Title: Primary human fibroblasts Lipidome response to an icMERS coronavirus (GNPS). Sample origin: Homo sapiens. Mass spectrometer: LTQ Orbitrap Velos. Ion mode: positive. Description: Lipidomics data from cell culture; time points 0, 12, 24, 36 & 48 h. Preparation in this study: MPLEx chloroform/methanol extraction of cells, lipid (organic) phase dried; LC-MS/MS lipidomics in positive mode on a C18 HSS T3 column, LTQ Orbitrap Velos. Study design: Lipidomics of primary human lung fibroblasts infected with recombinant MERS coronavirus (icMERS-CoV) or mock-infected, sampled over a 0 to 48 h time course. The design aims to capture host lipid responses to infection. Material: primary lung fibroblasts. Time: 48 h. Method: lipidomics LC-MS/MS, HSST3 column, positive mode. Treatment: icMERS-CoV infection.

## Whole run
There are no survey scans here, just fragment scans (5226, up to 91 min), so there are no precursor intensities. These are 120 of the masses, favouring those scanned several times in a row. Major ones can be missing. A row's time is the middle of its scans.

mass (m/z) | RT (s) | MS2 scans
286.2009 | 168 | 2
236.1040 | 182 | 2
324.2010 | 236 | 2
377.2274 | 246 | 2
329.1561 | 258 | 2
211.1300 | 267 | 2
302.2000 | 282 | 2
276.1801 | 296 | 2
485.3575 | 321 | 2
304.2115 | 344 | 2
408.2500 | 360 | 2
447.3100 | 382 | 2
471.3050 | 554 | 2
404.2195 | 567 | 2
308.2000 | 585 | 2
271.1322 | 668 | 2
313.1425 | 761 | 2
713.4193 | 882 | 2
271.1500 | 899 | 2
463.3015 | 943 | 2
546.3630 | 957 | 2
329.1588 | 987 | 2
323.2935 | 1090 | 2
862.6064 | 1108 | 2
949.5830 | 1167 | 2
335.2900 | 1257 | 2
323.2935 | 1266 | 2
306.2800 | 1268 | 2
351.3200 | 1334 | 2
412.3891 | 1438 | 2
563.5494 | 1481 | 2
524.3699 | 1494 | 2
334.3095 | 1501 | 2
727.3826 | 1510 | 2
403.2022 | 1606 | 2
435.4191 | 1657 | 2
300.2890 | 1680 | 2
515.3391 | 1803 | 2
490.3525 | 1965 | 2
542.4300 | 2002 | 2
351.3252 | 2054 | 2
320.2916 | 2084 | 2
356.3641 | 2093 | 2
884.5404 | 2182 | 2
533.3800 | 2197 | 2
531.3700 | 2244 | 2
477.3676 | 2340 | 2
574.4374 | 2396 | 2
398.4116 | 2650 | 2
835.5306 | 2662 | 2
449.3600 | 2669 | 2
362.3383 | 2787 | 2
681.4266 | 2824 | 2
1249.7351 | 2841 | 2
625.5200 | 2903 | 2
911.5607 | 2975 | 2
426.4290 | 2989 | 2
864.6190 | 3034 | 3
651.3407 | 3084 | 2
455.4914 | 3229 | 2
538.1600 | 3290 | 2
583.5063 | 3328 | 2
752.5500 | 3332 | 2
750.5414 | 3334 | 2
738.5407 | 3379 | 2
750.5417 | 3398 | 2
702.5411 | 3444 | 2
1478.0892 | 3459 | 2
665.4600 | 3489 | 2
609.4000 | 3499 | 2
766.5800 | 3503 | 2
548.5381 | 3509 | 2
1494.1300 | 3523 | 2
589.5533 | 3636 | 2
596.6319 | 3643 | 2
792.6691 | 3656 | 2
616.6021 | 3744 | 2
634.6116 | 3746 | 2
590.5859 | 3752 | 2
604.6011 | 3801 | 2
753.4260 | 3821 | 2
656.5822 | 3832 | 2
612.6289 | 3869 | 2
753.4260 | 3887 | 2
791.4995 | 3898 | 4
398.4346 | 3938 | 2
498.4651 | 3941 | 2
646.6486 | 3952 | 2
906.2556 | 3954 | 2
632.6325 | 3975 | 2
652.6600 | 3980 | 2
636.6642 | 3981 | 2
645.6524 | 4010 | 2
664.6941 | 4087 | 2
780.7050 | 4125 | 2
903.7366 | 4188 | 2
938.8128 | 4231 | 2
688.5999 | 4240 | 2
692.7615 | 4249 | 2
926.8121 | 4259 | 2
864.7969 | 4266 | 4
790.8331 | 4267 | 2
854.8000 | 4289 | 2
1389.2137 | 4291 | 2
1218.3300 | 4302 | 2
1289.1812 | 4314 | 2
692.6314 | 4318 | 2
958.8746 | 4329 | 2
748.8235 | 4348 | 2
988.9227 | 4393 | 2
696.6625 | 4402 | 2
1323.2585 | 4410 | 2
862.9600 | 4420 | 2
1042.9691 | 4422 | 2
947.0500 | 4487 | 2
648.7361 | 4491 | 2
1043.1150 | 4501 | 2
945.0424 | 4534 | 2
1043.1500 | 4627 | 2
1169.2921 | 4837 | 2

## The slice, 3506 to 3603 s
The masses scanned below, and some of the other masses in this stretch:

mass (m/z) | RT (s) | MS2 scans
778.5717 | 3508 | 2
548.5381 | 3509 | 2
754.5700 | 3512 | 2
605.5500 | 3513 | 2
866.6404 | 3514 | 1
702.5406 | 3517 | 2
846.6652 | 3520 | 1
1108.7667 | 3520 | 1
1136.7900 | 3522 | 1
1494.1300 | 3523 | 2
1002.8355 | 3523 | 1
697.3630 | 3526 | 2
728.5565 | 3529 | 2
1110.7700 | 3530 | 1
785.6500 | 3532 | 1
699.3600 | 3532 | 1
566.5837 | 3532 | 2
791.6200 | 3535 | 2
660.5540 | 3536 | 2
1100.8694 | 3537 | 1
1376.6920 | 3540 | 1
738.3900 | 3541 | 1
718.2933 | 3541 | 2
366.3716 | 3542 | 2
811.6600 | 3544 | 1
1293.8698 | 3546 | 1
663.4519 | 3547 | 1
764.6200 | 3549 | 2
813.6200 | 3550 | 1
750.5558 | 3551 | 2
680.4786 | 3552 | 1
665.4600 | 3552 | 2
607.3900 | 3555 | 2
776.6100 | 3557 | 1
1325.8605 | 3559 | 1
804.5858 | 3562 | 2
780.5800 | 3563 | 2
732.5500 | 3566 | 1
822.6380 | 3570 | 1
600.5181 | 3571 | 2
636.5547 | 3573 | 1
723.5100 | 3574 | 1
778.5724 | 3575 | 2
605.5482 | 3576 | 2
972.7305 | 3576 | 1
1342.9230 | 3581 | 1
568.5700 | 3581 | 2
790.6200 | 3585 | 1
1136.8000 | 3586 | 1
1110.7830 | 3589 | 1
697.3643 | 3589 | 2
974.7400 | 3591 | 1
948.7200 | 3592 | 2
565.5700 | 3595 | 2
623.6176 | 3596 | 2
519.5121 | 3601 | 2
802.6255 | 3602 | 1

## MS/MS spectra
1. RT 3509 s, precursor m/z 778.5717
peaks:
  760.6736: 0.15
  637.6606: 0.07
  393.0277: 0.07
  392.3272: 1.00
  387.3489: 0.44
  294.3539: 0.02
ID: Composition C45H81NO7P+; not identified further. A better scan would help confirm this.
Assigned peaks: 392.3272: C21H47NO3P+; 387.3489: C26H45NO+•

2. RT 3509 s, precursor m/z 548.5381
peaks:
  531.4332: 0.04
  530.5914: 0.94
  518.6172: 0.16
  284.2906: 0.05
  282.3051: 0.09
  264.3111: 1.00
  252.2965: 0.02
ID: Composition C36H70NO2+; not identified further. A better scan would help confirm this. Some main peaks are unassigned, so the spectrum may be mixed.

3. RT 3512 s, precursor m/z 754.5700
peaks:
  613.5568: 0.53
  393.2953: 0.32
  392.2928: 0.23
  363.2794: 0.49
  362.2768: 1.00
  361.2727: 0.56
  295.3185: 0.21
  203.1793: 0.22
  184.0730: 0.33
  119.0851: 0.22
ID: Low-mass fragments fit 119.0851 C9H11+.

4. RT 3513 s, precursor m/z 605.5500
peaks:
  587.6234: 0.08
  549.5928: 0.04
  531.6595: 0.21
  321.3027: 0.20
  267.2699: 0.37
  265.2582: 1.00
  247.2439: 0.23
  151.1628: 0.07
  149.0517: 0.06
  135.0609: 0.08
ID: Ion formula probably C39H73O4+.

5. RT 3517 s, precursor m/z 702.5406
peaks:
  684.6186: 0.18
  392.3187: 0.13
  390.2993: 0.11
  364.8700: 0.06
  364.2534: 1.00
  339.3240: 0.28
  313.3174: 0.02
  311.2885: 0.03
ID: Ion formula probably C39H77NO7P+.
Assigned peaks: 339.3240: C22H43O2+

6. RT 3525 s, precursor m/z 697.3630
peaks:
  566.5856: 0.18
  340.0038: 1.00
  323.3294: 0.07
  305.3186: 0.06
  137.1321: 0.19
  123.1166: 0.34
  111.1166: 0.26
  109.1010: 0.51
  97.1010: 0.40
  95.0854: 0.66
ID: Low-mass fragments fit 137.1321 C10H17+, 123.1166 C9H15+, 111.1166 C8H15+, 109.1010 C8H13+, 97.1010 C7H13+, 95.0854 C7H11+.

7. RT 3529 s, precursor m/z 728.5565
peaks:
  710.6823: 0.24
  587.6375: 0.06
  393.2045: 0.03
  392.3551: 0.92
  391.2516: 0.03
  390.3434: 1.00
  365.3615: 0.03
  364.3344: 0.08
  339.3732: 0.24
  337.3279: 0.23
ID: Composition C41H79NO7P+; not identified further. A better scan would help confirm this.

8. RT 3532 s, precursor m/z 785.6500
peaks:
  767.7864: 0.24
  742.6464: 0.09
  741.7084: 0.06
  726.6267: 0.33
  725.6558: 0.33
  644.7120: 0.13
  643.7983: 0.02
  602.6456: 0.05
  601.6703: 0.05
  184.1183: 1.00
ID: Ion formula probably C45H90N2O6P+. Some main peaks are unassigned, so the spectrum may be mixed.

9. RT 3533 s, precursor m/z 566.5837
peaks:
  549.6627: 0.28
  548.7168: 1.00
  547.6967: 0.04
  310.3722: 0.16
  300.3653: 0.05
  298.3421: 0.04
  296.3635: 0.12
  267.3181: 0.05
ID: Composition C37H76NO2+; not identified further. A better scan would help confirm this.

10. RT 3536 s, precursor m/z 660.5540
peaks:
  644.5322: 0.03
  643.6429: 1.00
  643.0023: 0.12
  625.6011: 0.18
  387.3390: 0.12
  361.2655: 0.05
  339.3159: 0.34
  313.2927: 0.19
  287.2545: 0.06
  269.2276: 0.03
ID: Composition C41H74NO5+; not identified further. A better scan would help confirm this. Some main peaks are unassigned, so the spectrum may be mixed.

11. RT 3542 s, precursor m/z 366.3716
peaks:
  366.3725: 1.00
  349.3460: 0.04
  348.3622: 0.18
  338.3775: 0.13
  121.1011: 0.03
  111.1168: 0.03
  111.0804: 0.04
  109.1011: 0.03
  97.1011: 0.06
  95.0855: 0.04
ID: Ion C24H48NO+, likely [M+H]+ of C24H47NO; structure open.
Assigned peaks: 366.3725: C24H48NO+ (precursor); 349.3460: C24H45O+ loss of NH3; 348.3622: C24H46N+ loss of H2O; 338.3775: C23H48N+ loss of CO; 121.1011: C9H13+; 111.1168: C8H15+; 111.0804: C7H11O+; 109.1011: C8H13+; 97.1011: C7H13+; 95.0855: C7H11+

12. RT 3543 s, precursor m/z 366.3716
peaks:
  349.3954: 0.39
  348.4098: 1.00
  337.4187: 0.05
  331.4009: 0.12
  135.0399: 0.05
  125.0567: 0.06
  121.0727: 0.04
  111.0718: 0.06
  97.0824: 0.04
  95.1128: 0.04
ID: Composition C24H48NO+; not identified further. A better scan would help confirm this. Some main peaks are unassigned, so the spectrum may be mixed.

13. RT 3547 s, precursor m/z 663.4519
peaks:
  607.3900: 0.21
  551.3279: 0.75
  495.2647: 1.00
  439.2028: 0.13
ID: [M+H]+ of C42H63O4P; probably Tris(2,4-di-tert-butylphenyl)phosphate, CC(C)(C)c1ccc(OP(=O)(Oc2ccc(C(C)(C)C)cc2C(C)(C)C)Oc2ccc(C(C)(C)C)cc2C(C)(C)C)c(C(C)(C)C)c1 or a near isomer. Likely class: Organic phosphoric acids and derivatives.
Assigned peaks: 607.3900: C38H56O4P+ loss of C4H8; 551.3279: C34H48O4P+; 495.2647: C30H40O4P+; 439.2028: C26H32O4P+
Structure candidates for C42H63O4P [M+H]+, most likely first: Tris(2,4-di-tert-butylphenyl)phosphate, CC(C)(C)c1ccc(OP(=O)(Oc2ccc(C(C)(C)C)cc2C(C)(C)C)Oc2ccc(C(C)(C)C)cc2C(C)(C)C)c(C(C)(C)C)c1, p=0.40; tris(3,5-ditert-butylphenyl) phosphate, CC(C)(C)c1cc(OP(=O)(Oc2cc(C(C)(C)C)cc(C(C)(C)C)c2)Oc2cc(C(C)(C)C)cc(C(C)(C)C)c2)cc(C(C)(C)C)c1, p=0.04; something else, p=0.56

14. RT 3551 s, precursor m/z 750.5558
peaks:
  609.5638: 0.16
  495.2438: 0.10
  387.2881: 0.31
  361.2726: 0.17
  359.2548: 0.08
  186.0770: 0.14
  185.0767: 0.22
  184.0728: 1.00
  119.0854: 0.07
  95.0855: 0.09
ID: Low-mass fragments fit 119.0854 C9H11+, 95.0855 C7H11+.

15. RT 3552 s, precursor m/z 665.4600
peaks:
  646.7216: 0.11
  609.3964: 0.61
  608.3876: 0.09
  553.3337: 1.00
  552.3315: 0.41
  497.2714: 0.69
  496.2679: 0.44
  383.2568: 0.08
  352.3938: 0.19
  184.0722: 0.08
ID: Ion formula probably C42H64O4P+. What was isolated is the M+2 isotope of that ion.

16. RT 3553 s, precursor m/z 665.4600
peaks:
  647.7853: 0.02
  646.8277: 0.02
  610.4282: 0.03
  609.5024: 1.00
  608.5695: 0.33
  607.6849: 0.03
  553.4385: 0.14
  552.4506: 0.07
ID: Ion formula probably C42H64O4P+. What was isolated is the M+2 isotope of that ion.

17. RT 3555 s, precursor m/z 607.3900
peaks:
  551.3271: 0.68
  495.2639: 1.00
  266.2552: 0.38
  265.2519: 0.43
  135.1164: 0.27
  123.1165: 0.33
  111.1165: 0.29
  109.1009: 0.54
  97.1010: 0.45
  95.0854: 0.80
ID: Ion C38H56O4P+, likely [M+H]+ of C38H55O4P; structure open.
Assigned peaks: 551.3271: C34H48O4P+ loss of C4H8; 495.2639: C30H40O4P+; 265.2519: C18H33O+; 135.1164: C10H15+; 123.1165: C9H15+; 111.1165: C8H15+; 109.1009: C8H13+; 97.1010: C7H13+; 95.0854: C7H11+
Structure candidates for C38H55O4P [M+H]+, most likely first: CC(C)(C)c1ccc(OP(=O)(Oc2ccc(C(C)(C)C)cc2C(C)(C)C)Oc2ccc(C(C)(C)C)cc2C(C)(C)C)cc1 (in silico), p=0.15; (2-tert-butylphenyl) bis(2,4-ditert-butylphenyl) phosphate, CC(C)(C)c1ccc(OP(=O)(Oc2ccccc2C(C)(C)C)Oc2ccc(C(C)(C)C)cc2C(C)(C)C)c(C(C)(C)C)c1, p=0.06; something else, p=0.79

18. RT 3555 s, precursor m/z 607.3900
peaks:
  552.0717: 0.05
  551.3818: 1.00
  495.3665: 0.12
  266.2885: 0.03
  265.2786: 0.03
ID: Ion formula probably C38H56O4P+. A better scan would help confirm this. Some main peaks are unassigned, so the spectrum may be mixed.

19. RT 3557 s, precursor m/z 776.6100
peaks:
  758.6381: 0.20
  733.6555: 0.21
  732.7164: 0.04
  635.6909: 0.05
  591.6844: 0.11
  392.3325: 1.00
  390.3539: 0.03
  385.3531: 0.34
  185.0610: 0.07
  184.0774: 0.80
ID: A weak lead: PC 35:0, C43H86NO8P, [M+H]+.
Assigned peaks: 392.3325: C28H42N+

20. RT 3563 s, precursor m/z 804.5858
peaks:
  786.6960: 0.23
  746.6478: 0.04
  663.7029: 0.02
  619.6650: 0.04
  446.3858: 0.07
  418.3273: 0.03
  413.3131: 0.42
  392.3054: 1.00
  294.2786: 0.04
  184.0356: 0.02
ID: Composition C47H83NO7P+; not identified further. A better scan would help confirm this.

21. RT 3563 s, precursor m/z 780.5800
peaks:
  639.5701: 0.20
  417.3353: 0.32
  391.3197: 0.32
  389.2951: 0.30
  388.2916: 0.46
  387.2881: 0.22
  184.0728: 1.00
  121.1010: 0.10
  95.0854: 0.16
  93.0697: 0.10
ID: Ion formula probably C45H81NO7P+. What was isolated is the M+2 isotope of that ion.

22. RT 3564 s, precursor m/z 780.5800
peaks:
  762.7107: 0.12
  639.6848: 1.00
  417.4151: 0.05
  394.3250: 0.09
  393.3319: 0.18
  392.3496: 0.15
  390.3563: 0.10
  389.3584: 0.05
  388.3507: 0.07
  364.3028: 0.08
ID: Ion formula probably C45H81NO7P+. What was isolated is the M+2 isotope of that ion.

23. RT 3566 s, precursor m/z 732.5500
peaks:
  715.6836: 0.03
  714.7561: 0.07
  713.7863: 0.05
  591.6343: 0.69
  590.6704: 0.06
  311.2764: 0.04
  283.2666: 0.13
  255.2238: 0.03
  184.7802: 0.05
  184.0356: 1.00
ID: Ion formula probably C40H79NO8P+. A better scan would help confirm this.
Assigned peaks: 184.0356: C4H11NO5P+

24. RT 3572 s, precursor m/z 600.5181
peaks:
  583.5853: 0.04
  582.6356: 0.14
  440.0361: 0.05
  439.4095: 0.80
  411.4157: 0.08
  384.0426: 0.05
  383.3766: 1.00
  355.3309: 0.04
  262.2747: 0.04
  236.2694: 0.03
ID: Composition C35H70NO6+; not identified further. Likely class: Glycerolipids. A better scan would help confirm this.

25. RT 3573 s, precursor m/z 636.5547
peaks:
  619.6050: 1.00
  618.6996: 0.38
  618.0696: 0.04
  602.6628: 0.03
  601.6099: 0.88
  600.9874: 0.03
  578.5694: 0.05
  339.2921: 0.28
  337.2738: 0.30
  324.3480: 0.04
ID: Ion formula probably C39H74NO5+. Some main peaks are unassigned, so the spectrum may be mixed.

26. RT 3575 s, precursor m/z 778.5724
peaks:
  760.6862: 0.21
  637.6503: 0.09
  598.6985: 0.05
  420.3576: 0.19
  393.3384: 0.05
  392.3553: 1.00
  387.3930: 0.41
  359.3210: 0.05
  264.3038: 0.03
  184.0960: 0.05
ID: Composition C45H81NO7P+; not identified further. Likely class: Glycerophospholipids. A better scan would help confirm this.
Assigned peaks: 420.3576: C23H51NO3P+; 184.0960: C9H14NO3+

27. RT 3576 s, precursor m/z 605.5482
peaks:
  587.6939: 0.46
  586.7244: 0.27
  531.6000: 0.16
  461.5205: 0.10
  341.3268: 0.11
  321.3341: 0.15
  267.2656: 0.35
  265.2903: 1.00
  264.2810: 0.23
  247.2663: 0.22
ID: Ion formula probably C39H73O4+.

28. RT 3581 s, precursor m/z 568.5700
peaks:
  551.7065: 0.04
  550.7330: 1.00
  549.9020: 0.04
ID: Reads as inorganic or metal-containing ion.

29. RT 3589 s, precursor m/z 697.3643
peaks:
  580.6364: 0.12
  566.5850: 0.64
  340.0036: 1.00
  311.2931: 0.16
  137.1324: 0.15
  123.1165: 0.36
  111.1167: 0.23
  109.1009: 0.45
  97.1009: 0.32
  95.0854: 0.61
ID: Low-mass fragments fit 137.1324 C10H17+, 123.1165 C9H15+, 111.1167 C8H15+, 109.1009 C8H13+, 97.1009 C7H13+, 95.0854 C7H11+.

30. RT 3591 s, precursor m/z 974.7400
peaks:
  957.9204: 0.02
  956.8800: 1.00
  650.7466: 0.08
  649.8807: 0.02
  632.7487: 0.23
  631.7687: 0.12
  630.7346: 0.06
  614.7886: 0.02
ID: Ion formula probably C54H102NO13+. What was isolated is the M+2 isotope of that ion.

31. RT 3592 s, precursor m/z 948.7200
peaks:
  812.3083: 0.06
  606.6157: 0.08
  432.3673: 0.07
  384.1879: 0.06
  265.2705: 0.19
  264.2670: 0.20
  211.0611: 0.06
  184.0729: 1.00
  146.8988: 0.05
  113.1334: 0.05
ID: A weak lead: PI-Cer 46:1;O2, C52H102NO11P, [M+H]+.
Assigned peaks: 606.6157: C40H80NO2+; 432.3673: C24H50NO5+; 264.2670: C18H34N+; 184.0729: C5H15NO4P+

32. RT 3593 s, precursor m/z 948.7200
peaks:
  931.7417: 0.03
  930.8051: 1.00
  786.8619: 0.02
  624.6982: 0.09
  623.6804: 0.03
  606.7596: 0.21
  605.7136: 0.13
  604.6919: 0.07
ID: Ion formula probably C52H100NO13+. What was isolated is the M+2 isotope of that ion.

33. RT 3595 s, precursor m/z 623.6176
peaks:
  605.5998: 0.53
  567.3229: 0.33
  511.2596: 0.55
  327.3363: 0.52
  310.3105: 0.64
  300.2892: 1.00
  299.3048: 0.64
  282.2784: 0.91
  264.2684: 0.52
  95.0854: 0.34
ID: Low-mass fragments fit 95.0854 C7H11+.

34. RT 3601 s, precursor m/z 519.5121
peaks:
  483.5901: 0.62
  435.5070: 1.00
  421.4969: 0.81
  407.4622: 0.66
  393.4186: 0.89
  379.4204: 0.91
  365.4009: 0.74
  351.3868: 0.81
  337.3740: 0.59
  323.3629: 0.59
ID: Ion formula probably C35H67O2+. A better scan would help confirm this. Some main peaks are unassigned, so the spectrum may be mixed.

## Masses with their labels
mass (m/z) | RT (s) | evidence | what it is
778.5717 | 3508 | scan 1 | probably C45H81NO7P+
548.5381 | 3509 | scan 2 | probably C36H70NO2+ (the spectrum may be mixed)
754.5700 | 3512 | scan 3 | no label
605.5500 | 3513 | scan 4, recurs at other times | tentatively C39H73O4+ (perhaps background, or a peak's tail)
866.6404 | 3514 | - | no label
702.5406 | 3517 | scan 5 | tentatively C39H77NO7P+
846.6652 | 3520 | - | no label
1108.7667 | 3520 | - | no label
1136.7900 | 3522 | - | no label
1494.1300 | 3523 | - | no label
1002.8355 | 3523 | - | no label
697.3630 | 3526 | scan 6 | no label
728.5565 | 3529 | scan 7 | probably C41H79NO7P+
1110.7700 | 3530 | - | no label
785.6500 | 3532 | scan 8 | tentatively C45H90N2O6P+ (the spectrum may be mixed)
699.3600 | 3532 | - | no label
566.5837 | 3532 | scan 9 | probably C37H76NO2+
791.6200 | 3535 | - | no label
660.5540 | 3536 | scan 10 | probably C41H74NO5+ (the spectrum may be mixed)
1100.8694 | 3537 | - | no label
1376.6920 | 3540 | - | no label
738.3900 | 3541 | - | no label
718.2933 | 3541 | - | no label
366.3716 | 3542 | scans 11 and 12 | probably C24H47NO [M+H]+
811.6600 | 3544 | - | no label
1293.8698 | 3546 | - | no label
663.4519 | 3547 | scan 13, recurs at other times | likely Tris(2,4-di-tert-butylphenyl)phosphate or an isomer, C42H63O4P [M+H]+, usually a lab contaminant (perhaps background, or a peak's tail)
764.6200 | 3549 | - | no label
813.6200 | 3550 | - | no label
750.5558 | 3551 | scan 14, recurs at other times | no label (perhaps background, or a peak's tail)
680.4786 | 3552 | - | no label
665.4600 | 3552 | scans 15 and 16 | perhaps an isotope peak of C42H64O4P+
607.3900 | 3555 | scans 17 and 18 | probably C38H55O4P [M+H]+
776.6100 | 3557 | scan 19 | tentatively PC 35:0, C43H86NO8P [M+H]+
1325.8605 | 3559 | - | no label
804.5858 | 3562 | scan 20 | probably C47H83NO7P+
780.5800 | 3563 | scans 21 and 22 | perhaps an isotope peak of C45H81NO7P+
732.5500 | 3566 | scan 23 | tentatively C40H79NO8P+
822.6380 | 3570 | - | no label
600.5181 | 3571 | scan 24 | probably C35H70NO6+
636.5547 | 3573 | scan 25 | tentatively C39H74NO5+ (the spectrum may be mixed)
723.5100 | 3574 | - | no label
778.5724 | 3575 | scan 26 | probably C45H81NO7P+
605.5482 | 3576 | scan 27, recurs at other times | tentatively C39H73O4+ (perhaps background, or a peak's tail)
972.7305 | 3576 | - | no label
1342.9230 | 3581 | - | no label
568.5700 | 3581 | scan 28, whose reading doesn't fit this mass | no label
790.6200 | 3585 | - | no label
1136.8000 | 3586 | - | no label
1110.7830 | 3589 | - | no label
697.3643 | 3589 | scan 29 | no label
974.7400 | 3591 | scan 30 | perhaps an isotope peak of C54H102NO13+
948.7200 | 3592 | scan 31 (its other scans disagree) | tentatively PI-Cer 46:1;O2, C52H102NO11P [M+H]+
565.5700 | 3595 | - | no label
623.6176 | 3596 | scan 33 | no label
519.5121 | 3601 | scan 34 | tentatively C35H67O2+ (the spectrum may be mixed)
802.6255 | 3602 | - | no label